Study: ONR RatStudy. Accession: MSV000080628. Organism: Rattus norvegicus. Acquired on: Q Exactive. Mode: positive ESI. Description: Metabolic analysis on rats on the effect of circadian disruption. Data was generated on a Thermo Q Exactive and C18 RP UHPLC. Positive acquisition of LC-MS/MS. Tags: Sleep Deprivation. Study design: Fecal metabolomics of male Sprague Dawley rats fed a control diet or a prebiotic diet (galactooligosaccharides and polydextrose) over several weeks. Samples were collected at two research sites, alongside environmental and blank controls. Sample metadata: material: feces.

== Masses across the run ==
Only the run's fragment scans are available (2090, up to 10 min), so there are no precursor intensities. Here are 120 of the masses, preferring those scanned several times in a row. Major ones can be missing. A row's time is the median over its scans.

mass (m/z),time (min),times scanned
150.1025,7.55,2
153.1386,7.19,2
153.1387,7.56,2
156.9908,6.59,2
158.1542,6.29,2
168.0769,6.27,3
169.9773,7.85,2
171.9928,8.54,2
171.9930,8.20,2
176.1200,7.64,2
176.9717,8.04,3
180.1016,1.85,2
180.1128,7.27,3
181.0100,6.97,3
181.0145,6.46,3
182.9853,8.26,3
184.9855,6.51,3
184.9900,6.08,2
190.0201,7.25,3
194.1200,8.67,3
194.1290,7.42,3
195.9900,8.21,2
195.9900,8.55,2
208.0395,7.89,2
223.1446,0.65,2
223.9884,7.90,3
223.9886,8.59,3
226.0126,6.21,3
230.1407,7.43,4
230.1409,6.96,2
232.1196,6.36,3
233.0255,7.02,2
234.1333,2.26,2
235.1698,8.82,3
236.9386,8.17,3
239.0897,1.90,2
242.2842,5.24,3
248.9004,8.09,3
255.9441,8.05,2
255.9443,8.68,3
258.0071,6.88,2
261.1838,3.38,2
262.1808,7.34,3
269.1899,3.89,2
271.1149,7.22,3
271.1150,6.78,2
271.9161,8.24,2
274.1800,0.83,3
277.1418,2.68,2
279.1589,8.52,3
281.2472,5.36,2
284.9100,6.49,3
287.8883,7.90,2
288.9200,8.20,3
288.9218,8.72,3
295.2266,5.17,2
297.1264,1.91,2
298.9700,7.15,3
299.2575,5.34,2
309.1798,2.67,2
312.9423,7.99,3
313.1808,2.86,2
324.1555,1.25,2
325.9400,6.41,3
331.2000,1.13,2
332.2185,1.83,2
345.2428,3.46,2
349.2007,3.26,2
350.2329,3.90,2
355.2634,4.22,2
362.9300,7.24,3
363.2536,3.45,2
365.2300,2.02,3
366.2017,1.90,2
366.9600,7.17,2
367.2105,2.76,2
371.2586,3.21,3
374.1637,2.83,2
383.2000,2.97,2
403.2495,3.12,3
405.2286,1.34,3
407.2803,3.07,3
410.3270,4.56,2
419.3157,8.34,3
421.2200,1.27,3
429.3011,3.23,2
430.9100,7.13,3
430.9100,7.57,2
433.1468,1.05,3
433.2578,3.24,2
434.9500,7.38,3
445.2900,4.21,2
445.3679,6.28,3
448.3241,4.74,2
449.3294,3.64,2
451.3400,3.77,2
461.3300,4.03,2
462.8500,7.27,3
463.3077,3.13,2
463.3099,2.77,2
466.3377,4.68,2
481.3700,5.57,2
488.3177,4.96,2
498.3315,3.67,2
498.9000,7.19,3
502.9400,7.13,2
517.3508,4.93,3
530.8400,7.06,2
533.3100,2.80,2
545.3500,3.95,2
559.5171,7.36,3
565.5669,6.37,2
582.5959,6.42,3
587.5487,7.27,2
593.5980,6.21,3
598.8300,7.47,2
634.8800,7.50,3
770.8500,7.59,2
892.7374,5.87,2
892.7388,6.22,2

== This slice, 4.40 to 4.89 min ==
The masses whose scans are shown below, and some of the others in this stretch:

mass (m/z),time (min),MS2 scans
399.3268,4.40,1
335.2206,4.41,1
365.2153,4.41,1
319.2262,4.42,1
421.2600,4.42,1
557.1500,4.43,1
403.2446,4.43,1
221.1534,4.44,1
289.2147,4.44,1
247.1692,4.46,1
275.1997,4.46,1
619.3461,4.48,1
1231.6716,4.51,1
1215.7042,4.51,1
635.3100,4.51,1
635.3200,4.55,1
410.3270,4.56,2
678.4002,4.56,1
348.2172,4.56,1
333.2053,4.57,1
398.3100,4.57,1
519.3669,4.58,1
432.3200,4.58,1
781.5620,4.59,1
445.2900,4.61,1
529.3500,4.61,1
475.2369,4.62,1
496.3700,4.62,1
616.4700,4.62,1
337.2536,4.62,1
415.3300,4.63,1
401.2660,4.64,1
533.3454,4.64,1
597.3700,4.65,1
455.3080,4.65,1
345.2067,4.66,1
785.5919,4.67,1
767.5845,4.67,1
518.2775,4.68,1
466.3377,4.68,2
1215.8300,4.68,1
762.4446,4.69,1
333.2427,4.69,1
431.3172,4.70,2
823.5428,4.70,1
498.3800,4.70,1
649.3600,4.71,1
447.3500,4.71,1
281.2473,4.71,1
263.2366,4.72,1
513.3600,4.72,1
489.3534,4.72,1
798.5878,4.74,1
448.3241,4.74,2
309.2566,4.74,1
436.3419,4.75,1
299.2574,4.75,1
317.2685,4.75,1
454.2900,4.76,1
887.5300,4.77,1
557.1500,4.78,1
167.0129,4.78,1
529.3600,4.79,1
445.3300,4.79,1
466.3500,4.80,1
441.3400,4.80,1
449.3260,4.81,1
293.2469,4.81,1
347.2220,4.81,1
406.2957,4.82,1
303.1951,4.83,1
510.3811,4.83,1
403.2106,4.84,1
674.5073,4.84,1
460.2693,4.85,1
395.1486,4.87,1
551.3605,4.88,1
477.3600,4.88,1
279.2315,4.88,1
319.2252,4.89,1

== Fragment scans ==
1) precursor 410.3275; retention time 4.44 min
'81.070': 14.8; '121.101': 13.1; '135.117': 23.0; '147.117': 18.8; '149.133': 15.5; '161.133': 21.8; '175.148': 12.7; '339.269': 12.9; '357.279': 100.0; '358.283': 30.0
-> Likely Deoxycholic acid, CC(CCC(=O)O)C1CCC2C3CCC4CC(O)CCC4(C)C3CC(O)C12C or a close isomer (C24H40O4, [M+NH4]+).
Chance of each structure for C24H40O4 [M+NH4]+: Deoxycholic acid, CC(CCC(=O)O)C1CCC2C3CCC4CC(O)CCC4(C)C3CC(O)C12C 0.41; Hyodeoxycholic acid, CC(CCC(=O)O)C1CCC2C3CC(O)C4CC(O)CCC4(C)C3CCC12C 0.08; ChenoDeoxyCholic acid, CC(CCC(=O)O)C1CCC2C3C(O)CC4CC(O)CCC4(C)C3CCC12C 0.08; CC(CCC(=O)O)C1CCC2C3CCC4CC(O)CCC4(C)C3C(O)CC12C 0.04; 11beta,12beta-Dihydroxy-5beta-cholan-24-oic Acid, CC(CCC(=O)O)C1CCC2C3CCC4CCCCC4(C)C3C(O)C(O)C12C 0.04; something else 0.35
Peaks: 81.070: C6H9+; 135.117: C10H15+; 147.117: C11H15+; 149.133: C11H17+; 161.133: C12H17+; 175.148: C13H19+; 339.269: C24H35O+; 357.279: C24H37O2+ (2 H2O + NH3 lost)

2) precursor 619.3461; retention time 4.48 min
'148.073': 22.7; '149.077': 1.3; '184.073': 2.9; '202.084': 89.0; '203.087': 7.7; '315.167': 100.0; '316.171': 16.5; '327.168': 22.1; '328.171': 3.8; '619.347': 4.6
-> Likely Stercobilinogen, CCC1C(=O)NC(Cc2[nH]c(Cc3[nH]c(CC4NC(=O)C(C)C4CC)c(C)c3CCC(=O)O)c(CCC(=O)O)c2C)C1C (C33H48N4O6, [M+Na]+).
Chance of each structure for C33H48N4O6 [M+Na]+: Stercobilinogen, CCC1C(=O)NC(Cc2[nH]c(Cc3[nH]c(CC4NC(=O)C(C)C4CC)c(C)c3CCC(=O)O)c(CCC(=O)O)c2C)C1C 0.77; something else 0.23
Peaks: 148.073: C7H11NNaO+; 619.347: precursor

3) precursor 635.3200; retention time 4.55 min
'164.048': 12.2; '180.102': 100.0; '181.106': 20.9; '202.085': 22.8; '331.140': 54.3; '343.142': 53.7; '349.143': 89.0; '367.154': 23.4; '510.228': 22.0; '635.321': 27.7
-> Comes out with scan 2, and the two masses fit one molecule, C33H48N4O6, as [M+Na]+ there and [M+K]+ here. Without that clue: No confident match or formula.

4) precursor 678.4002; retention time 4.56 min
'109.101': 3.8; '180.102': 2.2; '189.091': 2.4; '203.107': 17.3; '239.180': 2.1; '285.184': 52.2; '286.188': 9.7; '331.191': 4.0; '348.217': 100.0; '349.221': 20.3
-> Ion formula probably C40H56NO8+. This ion alone may not settle the call.
Peaks: 203.107: C13H15O2+; 285.184: C19H25O2+; 331.191: C20H27O4+; 348.217: C20H30NO4+

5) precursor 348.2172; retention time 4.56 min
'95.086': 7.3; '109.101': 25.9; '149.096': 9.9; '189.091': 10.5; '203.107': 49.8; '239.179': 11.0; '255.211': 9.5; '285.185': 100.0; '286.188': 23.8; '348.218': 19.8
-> C20H30NO4+; most likely C20H26O4 as [M+NH4]+. No structure assigned.
Chance of each structure for C20H26O4 [M+NH4]+: CC(C(=O)O)c1ccc2c(c1)CCC1C(C)(C(=O)O)CCCC21C 0.36; something else 0.64
Peaks: 95.086: C7H11+; 109.101: C8H13+; 149.096: C10H13O+; 189.091: C12H13O2+; 203.107: C13H15O2+; 239.179: C18H23+; 255.211: C19H27+ (CH3NO4 lost); 285.185: C19H25O2+ (CH5NO2 lost); 348.218: precursor

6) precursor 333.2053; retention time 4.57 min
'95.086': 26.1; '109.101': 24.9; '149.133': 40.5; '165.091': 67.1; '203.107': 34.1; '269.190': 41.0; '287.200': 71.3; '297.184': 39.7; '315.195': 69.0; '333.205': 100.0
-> The ion is C20H29O4+.
Peaks: 95.086: C7H11+; 109.101: C8H13+; 149.133: C11H17+; 165.091: C10H13O2+; 203.107: C13H15O2+; 269.190: C19H25O+ (CH2O2 + H2O lost); 287.200: C19H27O2+ (CH2O2 lost); 297.184: C20H25O2+ (2 H2O lost); 315.195: C20H27O3+ (H2O lost); 333.205: precursor

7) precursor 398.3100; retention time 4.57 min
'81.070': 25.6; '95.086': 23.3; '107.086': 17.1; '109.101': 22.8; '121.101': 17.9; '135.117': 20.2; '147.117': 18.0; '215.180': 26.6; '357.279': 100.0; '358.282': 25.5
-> Low-mass fragments fit 147.117 C11H15+, 135.117 C10H15+, 109.101 C8H13+, 107.086 C8H11+, 95.086 C7H11+, 81.070 C6H9+.

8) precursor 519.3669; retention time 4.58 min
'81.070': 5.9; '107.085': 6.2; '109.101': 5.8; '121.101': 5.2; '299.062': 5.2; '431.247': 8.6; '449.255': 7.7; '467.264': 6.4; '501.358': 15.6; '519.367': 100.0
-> C29H52NaO6+; most likely C29H52O6 as [M+Na]+. No structure assigned.
Peaks: 81.070: C6H9+; 107.085: C8H11+; 109.101: C8H13+; 501.358: C29H50NaO5+ (H2O lost); 519.367: precursor

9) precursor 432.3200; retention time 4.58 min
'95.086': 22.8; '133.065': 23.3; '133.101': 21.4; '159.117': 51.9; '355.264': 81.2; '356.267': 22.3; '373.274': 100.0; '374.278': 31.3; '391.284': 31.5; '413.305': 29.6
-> Ion formula probably C27H43O4+. Likely class: Steroids and steroid derivatives. The selected precursor is its M+1 isotope peak.

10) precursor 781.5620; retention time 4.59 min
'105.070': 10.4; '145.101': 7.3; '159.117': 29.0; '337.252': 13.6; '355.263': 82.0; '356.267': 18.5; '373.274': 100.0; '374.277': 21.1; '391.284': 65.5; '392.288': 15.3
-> The ion is C48H77O8+. Likely class: Steroids and steroid derivatives.
Peaks: 105.070: C8H9+; 145.101: C11H13+; 159.117: C12H15+; 337.252: C24H33O+; 355.263: C24H35O2+; 373.274: C24H37O3+; 391.284: C24H39O4+

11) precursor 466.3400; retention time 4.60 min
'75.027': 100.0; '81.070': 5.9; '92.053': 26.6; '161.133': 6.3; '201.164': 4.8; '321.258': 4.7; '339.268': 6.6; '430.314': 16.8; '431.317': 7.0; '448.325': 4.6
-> Low-mass fragments fit 161.133 C12H17+, 81.070 C6H9+.

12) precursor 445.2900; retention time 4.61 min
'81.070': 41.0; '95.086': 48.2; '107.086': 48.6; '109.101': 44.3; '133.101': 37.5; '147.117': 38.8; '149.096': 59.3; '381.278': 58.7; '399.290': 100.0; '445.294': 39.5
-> Low-mass fragments fit 147.117 C11H15+, 133.101 C10H13+, 109.101 C8H13+, 107.086 C8H11+, 95.086 C7H11+, 81.070 C6H9+. Candidate ion formulas, none certain: C25H42NaO5+, score 0.10.

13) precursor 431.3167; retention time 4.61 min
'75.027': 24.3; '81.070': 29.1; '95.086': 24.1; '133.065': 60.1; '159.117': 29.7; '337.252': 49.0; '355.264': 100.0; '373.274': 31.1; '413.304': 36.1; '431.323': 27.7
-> The ion is C27H43O4+. This scan alone may not settle the call.
Peaks: 81.070: C6H9+; 95.086: C7H11+; 133.065: C9H9O+; 159.117: C12H15+; 337.252: C24H33O+; 355.264: C24H35O2+ (C3H8O2 lost); 373.274: C24H37O3+ (C3H6O lost); 413.304: C27H41O3+ (H2O lost)

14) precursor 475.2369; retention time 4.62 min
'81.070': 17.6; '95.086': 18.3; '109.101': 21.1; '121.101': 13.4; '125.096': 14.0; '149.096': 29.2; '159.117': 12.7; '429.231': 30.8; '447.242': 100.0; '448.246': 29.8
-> Mass differences fit CO to 447.242, CH2O2 to 429.231. Low-mass fragments fit 159.117 C12H15+, 109.101 C8H13+, 95.086 C7H11+, 81.070 C6H9+. Candidate ion formulas, none certain: C19H39O13+, score 0.24; C32H31N2O2+, score 0.13; C23H39O8S+, score 0.10.

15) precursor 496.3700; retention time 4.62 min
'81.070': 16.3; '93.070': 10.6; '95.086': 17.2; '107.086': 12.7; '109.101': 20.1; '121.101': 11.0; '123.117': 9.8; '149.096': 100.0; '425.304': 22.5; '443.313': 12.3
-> Low-mass fragments fit 123.117 C9H15+, 109.101 C8H13+, 107.086 C8H11+, 95.086 C7H11+, 93.070 C7H9+, 81.070 C6H9+.

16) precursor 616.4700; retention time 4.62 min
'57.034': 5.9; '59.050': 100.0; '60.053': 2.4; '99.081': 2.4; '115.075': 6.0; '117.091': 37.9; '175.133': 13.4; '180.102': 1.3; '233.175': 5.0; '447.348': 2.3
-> Candidate ion formulas, none certain: C34H67NO6P+, score 0.70. Top candidate: [M+H]+ of C34H66NO6P. If C34H67NO6P+: assigned product ions: 175.133 C9H19O3+, 117.091 C6H13O2+, 115.075 C6H11O2+, 59.050 C3H7O+, 57.034 C3H5O+.

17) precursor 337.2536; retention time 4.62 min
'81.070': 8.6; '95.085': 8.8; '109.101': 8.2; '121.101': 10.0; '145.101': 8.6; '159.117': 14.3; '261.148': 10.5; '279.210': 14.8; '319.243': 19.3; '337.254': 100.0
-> Ion formula probably C24H33O+. This scan alone may not settle the call.
Peaks: 81.070: C6H9+; 95.085: C7H11+; 109.101: C8H13+; 145.101: C11H13+; 159.117: C12H15+; 279.210: C21H27+ (C3H6O lost); 319.243: C24H31+ (H2O lost); 337.254: precursor

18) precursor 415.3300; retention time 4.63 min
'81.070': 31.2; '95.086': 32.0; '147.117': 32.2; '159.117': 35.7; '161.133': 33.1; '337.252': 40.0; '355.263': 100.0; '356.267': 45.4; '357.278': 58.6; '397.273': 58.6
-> Low-mass fragments fit 161.133 C12H17+, 159.117 C12H15+, 147.117 C11H15+, 95.086 C7H11+, 81.070 C6H9+.

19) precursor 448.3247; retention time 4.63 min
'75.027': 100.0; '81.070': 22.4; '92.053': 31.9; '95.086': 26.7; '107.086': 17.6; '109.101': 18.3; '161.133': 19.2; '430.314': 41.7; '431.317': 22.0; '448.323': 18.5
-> Ion formula probably C27H46NO2S+.
Peaks: 75.027: C3H7S+; 81.070: C6H9+; 92.053: C3H10NS+; 95.086: C7H11+; 107.086: C8H11+; 109.101: C8H13+; 161.133: C12H17+; 430.314: C27H44NOS+ (H2O lost); 448.323: precursor

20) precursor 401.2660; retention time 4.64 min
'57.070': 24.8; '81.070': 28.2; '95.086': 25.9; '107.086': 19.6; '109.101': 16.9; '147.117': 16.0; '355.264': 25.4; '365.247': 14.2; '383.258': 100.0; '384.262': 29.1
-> The ion is C25H37O4+.
Peaks: 57.070: C4H9+; 81.070: C6H9+; 95.086: C7H11+; 107.086: C8H11+; 109.101: C8H13+; 147.117: C11H15+; 355.264: C24H35O2+ (CH2O2 lost); 365.247: C25H33O2+ (2 H2O lost); 383.258: C25H35O3+ (H2O lost)

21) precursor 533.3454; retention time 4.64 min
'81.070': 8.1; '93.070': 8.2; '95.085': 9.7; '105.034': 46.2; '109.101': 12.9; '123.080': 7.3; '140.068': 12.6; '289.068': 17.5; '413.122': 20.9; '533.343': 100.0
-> Low-mass fragments fit 109.101 C8H13+, 95.085 C7H11+, 93.070 C7H9+, 81.070 C6H9+.

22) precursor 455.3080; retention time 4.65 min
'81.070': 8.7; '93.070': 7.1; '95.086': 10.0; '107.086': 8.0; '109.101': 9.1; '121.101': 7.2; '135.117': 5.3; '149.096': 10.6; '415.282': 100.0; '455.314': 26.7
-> Low-mass fragments fit 135.117 C10H15+, 109.101 C8H13+, 107.086 C8H11+, 95.086 C7H11+, 93.070 C7H9+, 81.070 C6H9+.

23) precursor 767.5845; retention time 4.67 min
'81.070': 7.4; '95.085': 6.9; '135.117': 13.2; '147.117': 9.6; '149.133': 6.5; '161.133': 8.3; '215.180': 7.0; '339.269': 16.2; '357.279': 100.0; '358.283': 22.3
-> Tentatively CC(CCC(=O)OC1CCC2(C)C(CCC3C2CC(O)C2(C)C(C(C)CCC(=O)O)CCC32)C1)C1CCC2C3CCC4CC(O)CCC4(C)C3CC(O)C12C or a related isomer (C48H78O7, [M+H]+).
Peaks: 81.070: C6H9+; 95.085: C7H11+; 135.117: C10H15+; 147.117: C11H15+; 149.133: C11H17+; 161.133: C12H17+; 215.180: C16H23+; 339.269: C24H35O+; 357.279: C24H37O2+

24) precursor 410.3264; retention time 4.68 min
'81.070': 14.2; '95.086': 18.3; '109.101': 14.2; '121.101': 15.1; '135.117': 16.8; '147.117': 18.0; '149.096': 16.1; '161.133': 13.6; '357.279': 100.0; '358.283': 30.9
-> Likely Deoxycholic acid, CC(CCC(=O)O)C1CCC2C3CCC4CC(O)CCC4(C)C3CC(O)C12C or a close isomer (C24H40O4, [M+NH4]+).
Chance of each structure for C24H40O4 [M+NH4]+: Deoxycholic acid, CC(CCC(=O)O)C1CCC2C3CCC4CC(O)CCC4(C)C3CC(O)C12C 0.40; Hyodeoxycholic acid, CC(CCC(=O)O)C1CCC2C3CC(O)C4CC(O)CCC4(C)C3CCC12C 0.08; ChenoDeoxyCholic acid, CC(CCC(=O)O)C1CCC2C3C(O)CC4CC(O)CCC4(C)C3CCC12C 0.08; CC(CCC(=O)O)C1CCC2C3CCC4CC(O)CCC4(C)C3C(O)CC12C 0.04; 11beta,12beta-Dihydroxy-5beta-cholan-24-oic Acid, CC(CCC(=O)O)C1CCC2C3CCC4CCCCC4(C)C3C(O)C(O)C12C 0.04; something else 0.36
Peaks: 81.070: C6H9+; 95.086: C7H11+; 109.101: C8H13+; 135.117: C10H15+; 147.117: C11H15+; 149.096: C10H13O+; 161.133: C12H17+; 357.279: C24H37O2+ (2 H2O + NH3 lost)

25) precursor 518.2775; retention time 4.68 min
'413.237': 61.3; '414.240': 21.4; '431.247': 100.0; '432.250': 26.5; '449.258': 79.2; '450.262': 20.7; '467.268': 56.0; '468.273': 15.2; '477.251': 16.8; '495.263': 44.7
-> Unknown.

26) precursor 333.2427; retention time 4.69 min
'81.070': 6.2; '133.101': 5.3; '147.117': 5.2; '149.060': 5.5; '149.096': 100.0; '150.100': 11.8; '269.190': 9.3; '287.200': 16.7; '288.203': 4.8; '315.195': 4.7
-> The ion is C21H33O3+.
Peaks: 81.070: C6H9+; 133.101: C10H13+; 147.117: C11H15+; 149.060: C9H9O2+; 149.096: C10H13O+; 269.190: C19H25O+; 287.200: C19H27O2+ (C2H6O lost)

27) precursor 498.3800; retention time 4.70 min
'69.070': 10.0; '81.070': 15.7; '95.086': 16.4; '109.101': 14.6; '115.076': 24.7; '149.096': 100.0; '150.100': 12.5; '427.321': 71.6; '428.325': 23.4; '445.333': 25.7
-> Tentatively Brassinolide, CC(C)C(C)C(O)C(O)C(C)C1CCC2C3COC(=O)C4CC(O)C(O)CC4(C)C3CCC12C or a related isomer (C28H48O6, [M+NH4]+).
Chance of each structure for C28H48O6 [M+NH4]+: Brassinolide, CC(C)C(C)C(O)C(O)C(C)C1CCC2C3COC(=O)C4CC(O)C(O)CC4(C)C3CCC12C 0.35; something else 0.65
Peaks: 69.070: C5H9+; 81.070: C6H9+; 95.086: C7H11+; 109.101: C8H13+; 115.076: C6H11O2+; 149.096: C10H13O+; 427.321: C28H43O3+; 445.333: C28H45O4+ (2 H2O + NH3 lost)

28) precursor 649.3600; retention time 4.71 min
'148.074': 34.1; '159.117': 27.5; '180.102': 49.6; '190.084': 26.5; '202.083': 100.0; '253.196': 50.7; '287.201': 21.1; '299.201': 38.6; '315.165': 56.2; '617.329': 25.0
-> Ion formula probably C34H50N4NaO7+.
Peaks: 148.074: C7H11NNaO+; 159.117: C12H15+; 180.102: C10H14NO2+; 190.084: C9H13NNaO2+; 253.196: C19H25+; 287.201: C19H27O2+; 617.329: C33H46N4NaO6+ (CH4O lost)

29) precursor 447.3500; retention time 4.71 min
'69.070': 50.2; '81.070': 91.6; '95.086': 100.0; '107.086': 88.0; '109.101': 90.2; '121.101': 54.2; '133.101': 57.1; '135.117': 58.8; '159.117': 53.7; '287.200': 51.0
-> Low-mass fragments fit 159.117 C12H15+, 135.117 C10H15+, 133.101 C10H13+, 109.101 C8H13+, 107.086 C8H11+, 95.086 C7H11+, 81.070 C6H9+, 69.070 C5H9+.

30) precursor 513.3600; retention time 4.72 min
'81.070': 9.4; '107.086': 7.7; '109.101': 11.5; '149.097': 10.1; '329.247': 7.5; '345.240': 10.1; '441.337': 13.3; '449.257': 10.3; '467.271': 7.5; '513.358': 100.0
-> Ion formula probably C32H49O5+.
Chance of each structure for C32H48O5 [M+H]+: AKBA, CC(=O)OC1CCC2(C)C(CCC3(C)C2C(=O)C=C2C4C(C)C(C)CCC4(C)CCC23C)C1(C)C(=O)O 0.15; CC(=O)OC1CCC2(C)C(CCC3C4(C)CCC5(C)CCC(C)C(C)C5C4=CC(=O)C32C)C1(C)C(=O)O 0.12; CC1CCC2(C)CCC3(C)C(=CC(=O)C4C5(C)CCC(COC=O)C(C)(C(=O)O)C5CCC43C)C2C1C 0.04; something else 0.69
Peaks: 81.070: C6H9+; 107.086: C8H11+; 109.101: C8H13+; 149.097: C10H13O+; 329.247: C22H33O2+; 441.337: C29H45O3+ (C3H4O2 lost); 513.358: precursor

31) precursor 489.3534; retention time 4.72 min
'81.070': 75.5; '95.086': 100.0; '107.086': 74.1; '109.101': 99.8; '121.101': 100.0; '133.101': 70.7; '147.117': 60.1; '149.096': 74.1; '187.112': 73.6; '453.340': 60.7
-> Candidate ion formulas, none certain: C25H49N2O7+, score 0.59. Top candidate: [M+H]+ of C25H48N2O7. If C25H49N2O7+: fragments: 187.112 C13H15O+, 149.096 C10H13O+, 147.117 C11H15+, 133.101 C10H13+, 109.101 C8H13+, 107.086 C8H11+, 95.086 C7H11+, 81.070 C6H9+.

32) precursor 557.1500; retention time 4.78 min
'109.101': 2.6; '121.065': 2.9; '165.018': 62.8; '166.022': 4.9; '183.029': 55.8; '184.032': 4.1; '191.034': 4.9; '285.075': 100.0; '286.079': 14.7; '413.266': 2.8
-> Candidate ion formulas, none certain: C24H29O15+, score 0.78. If C24H29O15+: assigned product ions: 285.075 C16H13O5+, 191.034 C10H7O4+, 183.029 C8H7O5+, 165.018 C8H5O4+.

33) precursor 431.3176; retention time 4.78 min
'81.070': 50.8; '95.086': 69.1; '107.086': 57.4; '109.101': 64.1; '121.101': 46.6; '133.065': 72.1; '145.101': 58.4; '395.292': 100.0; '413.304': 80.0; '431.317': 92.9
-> The ion is C27H43O4+.
Peaks: 81.070: C6H9+; 95.086: C7H11+; 107.086: C8H11+; 109.101: C8H13+; 133.065: C9H9O+; 145.101: C11H13+; 395.292: C27H39O2+ (2 H2O lost); 413.304: C27H41O3+ (H2O lost); 431.317: precursor

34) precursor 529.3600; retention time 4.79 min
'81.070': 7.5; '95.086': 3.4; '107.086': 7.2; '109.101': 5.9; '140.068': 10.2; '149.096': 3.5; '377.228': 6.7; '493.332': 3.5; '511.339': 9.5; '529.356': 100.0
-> Low-mass fragments fit 109.101 C8H13+, 107.086 C8H11+, 95.086 C7H11+, 81.070 C6H9+.

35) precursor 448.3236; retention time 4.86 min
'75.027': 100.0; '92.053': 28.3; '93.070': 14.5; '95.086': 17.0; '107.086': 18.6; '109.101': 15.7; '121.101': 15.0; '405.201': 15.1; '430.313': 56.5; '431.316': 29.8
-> Mass differences fit H2O to 430.313. Candidate ion formulas, none certain: C27H46NO2S+, score 0.66. Top candidate: [M+H]+ of C27H45NO2S. If C27H46NO2S+: assigned product ions: 430.313 C27H44NOS+, 109.101 C8H13+, 107.086 C8H11+, 95.086 C7H11+, 93.070 C7H9+, 92.053 C3H10NS+, 75.027 C3H7S+. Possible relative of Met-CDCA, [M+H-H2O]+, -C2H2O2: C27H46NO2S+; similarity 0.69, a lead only.

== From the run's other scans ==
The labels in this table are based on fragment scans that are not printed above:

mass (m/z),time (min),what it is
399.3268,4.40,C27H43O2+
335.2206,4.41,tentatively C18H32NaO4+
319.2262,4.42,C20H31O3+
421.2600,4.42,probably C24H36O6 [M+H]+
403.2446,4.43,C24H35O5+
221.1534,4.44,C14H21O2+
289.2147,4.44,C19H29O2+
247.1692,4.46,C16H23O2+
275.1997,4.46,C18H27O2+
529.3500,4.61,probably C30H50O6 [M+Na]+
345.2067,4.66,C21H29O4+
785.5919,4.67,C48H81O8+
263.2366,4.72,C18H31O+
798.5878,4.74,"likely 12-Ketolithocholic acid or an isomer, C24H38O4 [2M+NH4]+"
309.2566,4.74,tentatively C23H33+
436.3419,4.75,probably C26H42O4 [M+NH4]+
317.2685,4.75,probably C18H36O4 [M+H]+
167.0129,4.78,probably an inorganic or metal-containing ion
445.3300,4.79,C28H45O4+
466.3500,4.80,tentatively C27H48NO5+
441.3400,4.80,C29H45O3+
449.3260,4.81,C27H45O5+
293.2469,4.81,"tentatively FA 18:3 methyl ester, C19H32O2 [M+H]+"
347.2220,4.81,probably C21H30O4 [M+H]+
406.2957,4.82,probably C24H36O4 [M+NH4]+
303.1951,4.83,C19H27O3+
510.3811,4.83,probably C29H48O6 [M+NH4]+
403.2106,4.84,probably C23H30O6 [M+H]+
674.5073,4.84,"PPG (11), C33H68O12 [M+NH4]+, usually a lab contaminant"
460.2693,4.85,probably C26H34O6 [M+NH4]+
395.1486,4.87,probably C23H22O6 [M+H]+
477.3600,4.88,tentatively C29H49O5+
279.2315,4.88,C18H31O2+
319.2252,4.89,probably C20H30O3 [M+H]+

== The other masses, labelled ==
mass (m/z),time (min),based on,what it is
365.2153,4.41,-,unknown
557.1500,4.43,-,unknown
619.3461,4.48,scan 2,"likely Stercobilinogen, C33H48N4O6 [M+Na]+"
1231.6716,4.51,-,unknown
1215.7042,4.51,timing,probably [2M+Na]+ of the molecule that gives 619.3461 (likely Stercobilinogen)
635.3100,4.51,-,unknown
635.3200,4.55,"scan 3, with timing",probably [M+K]+ of the molecule that gives 619.3461 (likely Stercobilinogen)
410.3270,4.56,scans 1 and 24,"likely Deoxycholic acid or an isomer, C24H40O4 [M+NH4]+"
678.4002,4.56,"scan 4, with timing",probably [2M+NH4]+ of the molecule that gives 348.2172 (C20H26O4)
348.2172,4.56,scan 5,probably C20H26O4 [M+NH4]+
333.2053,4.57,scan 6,C20H29O4+
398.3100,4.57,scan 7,unknown
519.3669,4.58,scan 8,probably C29H52O6 [M+Na]+
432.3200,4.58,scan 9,perhaps an isotope peak of C27H43O4+
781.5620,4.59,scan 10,C48H77O8+
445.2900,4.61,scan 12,unknown
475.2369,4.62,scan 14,unknown
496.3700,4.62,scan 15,unknown
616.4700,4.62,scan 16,unknown
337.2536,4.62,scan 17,tentatively C24H33O+
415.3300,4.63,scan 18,unknown
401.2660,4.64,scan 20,C25H37O4+
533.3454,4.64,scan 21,unknown
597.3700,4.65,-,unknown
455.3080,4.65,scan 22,unknown
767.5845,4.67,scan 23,"tentatively CC(CCC(=O)OC1CCC2(C)C(CCC3C2CC(O)C2(C)C(C(C)CCC(=O)O)CCC32)C1)C1CCC2C3CCC4CC(O)CCC4(C)C3CC(O)C12C or an isomer, C48H78O7 [M+H]+"
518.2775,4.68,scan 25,unknown
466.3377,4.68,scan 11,unknown
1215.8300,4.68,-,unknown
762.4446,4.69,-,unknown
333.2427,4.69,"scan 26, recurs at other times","C21H33O3+ (perhaps background, or a peak's tail)"
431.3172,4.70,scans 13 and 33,probably C27H43O4+
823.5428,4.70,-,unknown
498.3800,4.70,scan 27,"tentatively Brassinolide or an isomer, C28H48O6 [M+NH4]+"
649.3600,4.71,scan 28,tentatively C34H50N4NaO7+
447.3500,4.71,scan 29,unknown
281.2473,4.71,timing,probably [M+H-2H2O]+ of the molecule that gives 317.2685 (C18H36O4)
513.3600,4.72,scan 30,tentatively C32H49O5+
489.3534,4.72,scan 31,unknown
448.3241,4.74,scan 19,tentatively C27H46NO2S+
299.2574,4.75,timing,probably [M+H-H2O]+ of the molecule that gives 317.2685 (C18H36O4)
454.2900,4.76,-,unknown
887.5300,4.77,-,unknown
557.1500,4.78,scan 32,unknown
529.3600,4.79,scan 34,unknown
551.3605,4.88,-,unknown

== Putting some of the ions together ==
- At 4.48 min, 3 masses probably come from one molecule, likely Stercobilinogen (C33H48N4O6): 619.3461 [M+Na]+, 635.3200 [M+K]+ and 1215.7042 [2M+Na]+.
- At 4.56 min, 2 masses probably come from one molecule, C20H26O4: 348.2172 [M+NH4]+ and 678.4002 [2M+NH4]+.
- At 4.75 min, 3 masses probably come from one molecule, C18H36O4: 317.2685 [M+H]+, 299.2574 [M+H-H2O]+ and 281.2473 [M+H-2H2O]+.